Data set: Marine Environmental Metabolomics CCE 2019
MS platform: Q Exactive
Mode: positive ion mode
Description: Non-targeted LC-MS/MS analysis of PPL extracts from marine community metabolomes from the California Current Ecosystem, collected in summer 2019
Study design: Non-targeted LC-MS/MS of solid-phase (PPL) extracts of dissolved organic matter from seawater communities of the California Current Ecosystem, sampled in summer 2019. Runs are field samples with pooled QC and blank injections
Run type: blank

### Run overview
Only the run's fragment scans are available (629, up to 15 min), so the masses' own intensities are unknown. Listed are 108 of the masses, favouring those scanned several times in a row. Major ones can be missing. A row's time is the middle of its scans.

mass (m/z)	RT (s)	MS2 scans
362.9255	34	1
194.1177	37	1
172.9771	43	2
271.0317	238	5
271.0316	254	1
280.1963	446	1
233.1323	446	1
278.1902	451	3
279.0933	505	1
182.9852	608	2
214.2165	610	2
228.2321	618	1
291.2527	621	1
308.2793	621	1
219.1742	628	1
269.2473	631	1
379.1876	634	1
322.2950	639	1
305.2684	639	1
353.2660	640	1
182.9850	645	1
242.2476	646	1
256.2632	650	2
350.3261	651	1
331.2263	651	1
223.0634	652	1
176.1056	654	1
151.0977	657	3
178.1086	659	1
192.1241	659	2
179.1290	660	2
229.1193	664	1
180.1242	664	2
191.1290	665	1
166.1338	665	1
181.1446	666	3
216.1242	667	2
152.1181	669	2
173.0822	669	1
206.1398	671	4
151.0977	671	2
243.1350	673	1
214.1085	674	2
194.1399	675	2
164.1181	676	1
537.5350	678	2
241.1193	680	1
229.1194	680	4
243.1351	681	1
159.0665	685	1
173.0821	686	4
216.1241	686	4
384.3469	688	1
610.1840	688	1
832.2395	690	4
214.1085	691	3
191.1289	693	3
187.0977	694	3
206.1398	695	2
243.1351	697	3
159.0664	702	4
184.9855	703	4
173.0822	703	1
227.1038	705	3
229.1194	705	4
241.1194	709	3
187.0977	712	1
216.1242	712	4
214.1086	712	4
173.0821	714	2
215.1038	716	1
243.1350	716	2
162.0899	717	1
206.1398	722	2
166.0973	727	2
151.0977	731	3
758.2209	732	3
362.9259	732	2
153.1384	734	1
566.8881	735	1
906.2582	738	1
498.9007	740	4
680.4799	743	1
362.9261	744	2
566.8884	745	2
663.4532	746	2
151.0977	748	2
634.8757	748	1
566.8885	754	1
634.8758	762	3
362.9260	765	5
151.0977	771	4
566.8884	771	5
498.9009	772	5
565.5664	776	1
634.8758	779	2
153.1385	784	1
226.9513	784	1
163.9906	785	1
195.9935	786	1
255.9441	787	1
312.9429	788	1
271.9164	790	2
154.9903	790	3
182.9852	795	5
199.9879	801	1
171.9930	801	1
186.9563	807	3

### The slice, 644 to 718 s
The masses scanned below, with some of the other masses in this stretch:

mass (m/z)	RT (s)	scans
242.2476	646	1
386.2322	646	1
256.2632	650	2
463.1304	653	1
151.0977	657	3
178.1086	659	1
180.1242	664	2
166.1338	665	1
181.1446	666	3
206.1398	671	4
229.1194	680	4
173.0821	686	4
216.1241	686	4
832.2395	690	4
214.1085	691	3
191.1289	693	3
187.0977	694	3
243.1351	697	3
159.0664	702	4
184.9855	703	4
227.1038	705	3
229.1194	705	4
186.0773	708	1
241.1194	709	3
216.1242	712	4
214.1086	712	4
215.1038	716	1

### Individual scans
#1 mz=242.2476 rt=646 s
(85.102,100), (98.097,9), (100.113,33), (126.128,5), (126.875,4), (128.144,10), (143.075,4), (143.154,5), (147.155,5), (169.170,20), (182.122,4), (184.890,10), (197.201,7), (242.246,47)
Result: C15H32NO+; most likely C15H31NO as [M+H]+. No structure assigned. (p = 0.95).
Structure candidates for C15H31NO [M+H]+, most likely first:
  0.10 N-tetradecylformamide, CCCCCCCCCCCCCCNC=O
  0.90 not listed
Annotated peaks:
  242.246 precursor
  128.144 C8H18N+
  126.128 C8H16N+
  100.113 C6H14N+
  98.097 C6H12N+
  85.102 C6H13+

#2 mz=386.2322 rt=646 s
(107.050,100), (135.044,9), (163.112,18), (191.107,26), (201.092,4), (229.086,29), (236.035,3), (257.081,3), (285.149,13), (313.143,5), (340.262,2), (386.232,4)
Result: Composition C23H32NO4+; not identified further. (p = 0.99).
Annotated peaks:
  386.232 precursor
  313.143 C19H21O4+ (C4H11N lost)
  285.149 C18H21O3+
  229.086 C14H13O3+
  201.092 C13H13O2+
  191.107 C12H15O2+
  163.112 C11H15O+
  135.044 C8H7O2+
  107.050 C7H7O+

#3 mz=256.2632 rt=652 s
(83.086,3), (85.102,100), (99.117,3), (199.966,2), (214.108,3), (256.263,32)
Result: Composition C16H34NO+; not identified further. (p = 1.00).
Annotated peaks:
  256.263 precursor
  85.102 C6H13+

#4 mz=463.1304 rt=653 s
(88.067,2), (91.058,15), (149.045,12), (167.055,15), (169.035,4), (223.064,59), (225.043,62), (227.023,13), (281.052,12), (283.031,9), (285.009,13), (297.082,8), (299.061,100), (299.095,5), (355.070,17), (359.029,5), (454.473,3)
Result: [M+H-2H2O]+ of C23H25F3N2O5S; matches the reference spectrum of CC1CN(c2ccc(OC(F)(F)F)cc2)CC(C)N1S(=O)(=O)c1cccc2c1CC(C(=O)O)C2.
Annotated peaks:
  355.070 C19H10F3N2O2+
  299.061 C16H13NO3S+•
  281.052 C16H7F2N2O+
  91.058 C4H11S+

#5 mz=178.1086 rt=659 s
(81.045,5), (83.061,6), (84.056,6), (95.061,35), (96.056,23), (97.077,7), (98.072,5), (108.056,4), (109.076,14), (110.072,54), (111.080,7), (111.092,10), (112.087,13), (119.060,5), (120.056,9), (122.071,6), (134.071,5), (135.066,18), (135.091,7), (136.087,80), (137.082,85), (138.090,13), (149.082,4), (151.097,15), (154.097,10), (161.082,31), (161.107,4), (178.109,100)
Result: Composition C8H12N5+; not identified further. (p = 1.00).
Annotated peaks:
  178.109 precursor
  161.082 C8H9N4+ (NH3 lost)
  149.082 C7H9N4+ (CH3N lost)
  138.090 C6H10N4+•
  137.082 C6H9N4+ (C2H3N lost)
  136.087 C7H10N3+ (CH2N2 lost)
  135.066 C6H7N4+ (C2H5N lost)
  134.071 C7H8N3+ (CH4N2 lost)
  122.071 C6H8N3+ (C2H4N2 lost)
  120.056 C6H6N3+ (C2H6N2 lost)
  119.060 C7H7N2+ (CH5N3 lost)
  112.087 C5H10N3+ (C3H2N2 lost)
  111.092 C6H11N2+ (C2HN3 lost)
  110.072 C5H8N3+ (C3H4N2 lost)
  109.076 C6H9N2+ (C2H3N3 lost)
  108.056 C5H6N3+ (C3H6N2 lost)
  98.072 C4H8N3+ (C4H4N2 lost)
  97.077 C5H9N2+ (C3H3N3 lost)
  96.056 C4H6N3+ (C4H6N2 lost)
  95.061 C5H7N2+ (C3H5N3 lost)
  84.056 C3H6N3+ (C5H6N2 lost)
  83.061 C4H7N2+ (C4H5N3 lost)
  81.045 C4H5N2+ (C4H7N3 lost)

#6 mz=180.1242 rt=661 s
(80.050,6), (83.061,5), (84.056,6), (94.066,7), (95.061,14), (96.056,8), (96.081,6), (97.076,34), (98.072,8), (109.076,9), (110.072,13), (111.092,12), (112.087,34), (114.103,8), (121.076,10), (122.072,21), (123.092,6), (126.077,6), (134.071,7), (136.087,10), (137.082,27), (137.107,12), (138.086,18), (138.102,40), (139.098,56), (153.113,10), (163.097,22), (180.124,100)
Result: Composition C8H14N5+; not identified further. (p = 0.99).
Annotated peaks:
  180.124 precursor
  153.113 C7H13N4+ (HCN lost)
  139.098 C6H11N4+ (C2H3N lost)
  138.102 C7H12N3+ (CH2N2 lost)
  137.082 C6H9N4+ (C2H5N lost)
  136.087 C7H10N3+ (CH4N2 lost)
  134.071 C7H8N3+ (CH6N2 lost)
  123.092 C7H11N2+ (CH3N3 lost)
  122.072 C6H8N3+ (C2H6N2 lost)
  121.076 C7H9N2+ (CH5N3 lost)
  114.103 C5H12N3+ (C3H2N2 lost)
  112.087 C5H10N3+ (C3H4N2 lost)
  111.092 C6H11N2+ (C2H3N3 lost)
  110.072 C5H8N3+ (C3H6N2 lost)
  109.076 C6H9N2+ (C2H5N3 lost)
  98.072 C4H8N3+ (C4H6N2 lost)
  97.076 C5H9N2+ (C3H5N3 lost)
  96.081 C6H10N+ (C2H4N4 lost)
  96.056 C4H6N3+ (C4H8N2 lost)
  95.061 C5H7N2+ (C3H7N3 lost)
  94.066 C6H8N+ (C2H6N4 lost)
  84.056 C3H6N3+ (C5H8N2 lost)
  83.061 C4H7N2+ (C4H7N3 lost)
  80.050 C5H6N+

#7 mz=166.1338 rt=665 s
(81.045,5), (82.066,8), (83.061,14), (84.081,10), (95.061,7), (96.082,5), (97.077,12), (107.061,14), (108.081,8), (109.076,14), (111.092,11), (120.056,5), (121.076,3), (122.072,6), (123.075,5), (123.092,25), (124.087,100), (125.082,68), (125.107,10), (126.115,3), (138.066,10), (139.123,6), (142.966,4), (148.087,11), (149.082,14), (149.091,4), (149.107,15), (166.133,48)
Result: C9H16N3+; most likely C9H15N3 as [M+H]+. No structure assigned. (p = 0.77).
Annotated peaks:
  166.133 precursor
  149.107 C9H13N2+ (NH3 lost)
  139.123 C8H15N2+ (HCN lost)
  125.107 C7H13N2+ (C2H3N lost)
  124.087 C6H10N3+ (C3H6 lost)
  123.092 C7H11N2+ (C2H5N lost)
  122.072 C6H8N3+ (C3H8 lost)
  111.092 C6H11N2+ (C3H5N lost)
  109.076 C6H9N2+ (C3H7N lost)
  108.081 C7H10N+ (C2H6N2 lost)
  107.061 C6H7N2+ (C3H9N lost)
  97.077 C5H9N2+ (C4H7N lost)
  96.082 C6H10N+ (C3H6N2 lost)
  95.061 C5H7N2+ (C4H9N lost)
  84.081 C5H10N+ (C4H6N2 lost)
  83.061 C4H7N2+ (C5H9N lost)
  82.066 C5H8N+ (C4H8N2 lost)
  81.045 C4H5N2+ (C5H11N lost)

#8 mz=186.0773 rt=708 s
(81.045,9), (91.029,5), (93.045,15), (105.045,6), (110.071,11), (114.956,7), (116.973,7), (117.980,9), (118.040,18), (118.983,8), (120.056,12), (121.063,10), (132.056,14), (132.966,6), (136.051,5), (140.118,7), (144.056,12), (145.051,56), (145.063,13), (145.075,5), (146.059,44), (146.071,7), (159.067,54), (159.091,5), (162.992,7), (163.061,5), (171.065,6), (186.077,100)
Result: Best ion formula, uncertain: C9H8N5+. This spectrum alone may not be enough to confirm it. (p = 0.81).
Annotated peaks:
  186.077 precursor
  159.067 C8H7N4+ (HCN lost)
  146.071 C8H8N3+ (CN2 lost)
  146.059 C7H6N4+•
  145.051 C7H5N4+ (C2H3N lost)
  144.056 C8H6N3+ (CH2N2 lost)
  132.056 C7H6N3+ (C2H2N2 lost)
  120.056 C6H6N3+ (C3H2N2 lost)
  118.040 C6H4N3+ (C3H4N2 lost)
  105.045 C6H5N2+ (C3H3N3 lost)
  93.045 C5H5N2+ (C4H3N3 lost)
  91.029 C5H3N2+ (C4H5N3 lost)
  81.045 C4H5N2+

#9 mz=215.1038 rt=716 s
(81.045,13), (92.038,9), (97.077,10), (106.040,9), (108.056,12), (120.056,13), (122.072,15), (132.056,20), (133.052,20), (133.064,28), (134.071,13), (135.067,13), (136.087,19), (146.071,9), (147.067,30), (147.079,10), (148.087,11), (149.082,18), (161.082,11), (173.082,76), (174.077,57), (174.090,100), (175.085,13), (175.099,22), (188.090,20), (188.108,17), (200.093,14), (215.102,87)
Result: Formula candidates: C10H11N6+ 0.72. Under C10H11N6+: fragment formulas: 175.099 C9H11N4+, 174.077 C8H8N5+, 173.082 C9H9N4+, 161.082 C8H9N4+, 149.082 C7H9N4+, 148.087 C8H10N3+, 147.067 C7H7N4+, 146.071 C8H8N3+, 135.067 C6H7N4+, 134.071 C7H8N3+, 133.052 C6H5N4+, 132.056 C7H6N3+, 122.072 C6H8N3+, 120.056 C6H6N3+, 108.056 C5H6N3+, 106.040 C5H4N3+, 81.045 C4H5N2+.

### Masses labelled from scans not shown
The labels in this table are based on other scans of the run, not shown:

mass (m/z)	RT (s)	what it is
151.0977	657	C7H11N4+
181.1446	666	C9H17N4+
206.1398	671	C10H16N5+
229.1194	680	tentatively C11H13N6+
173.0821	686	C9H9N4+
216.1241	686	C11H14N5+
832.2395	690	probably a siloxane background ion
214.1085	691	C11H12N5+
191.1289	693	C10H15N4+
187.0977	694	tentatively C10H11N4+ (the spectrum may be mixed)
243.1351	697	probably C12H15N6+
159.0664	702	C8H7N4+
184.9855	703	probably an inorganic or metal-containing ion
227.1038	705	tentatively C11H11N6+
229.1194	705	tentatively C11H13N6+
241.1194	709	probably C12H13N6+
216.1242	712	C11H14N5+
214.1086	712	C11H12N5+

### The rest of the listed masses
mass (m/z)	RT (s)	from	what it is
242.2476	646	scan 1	probably C15H31NO [M+H]+
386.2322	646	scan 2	C23H32NO4+
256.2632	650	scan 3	C16H34NO+
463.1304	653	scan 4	putatively CC1CN(c2ccc(OC(F)(F)F)cc2)CC(C)N1S(=O)(=O)c1cccc2c1CC(C(=O)O)C2, C23H25F3N2O5S [M+H-2H2O]+
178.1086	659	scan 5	C8H12N5+
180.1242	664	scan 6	C8H14N5+
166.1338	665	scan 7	probably C9H15N3 [M+H]+
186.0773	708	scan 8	tentatively C9H8N5+
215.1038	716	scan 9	no label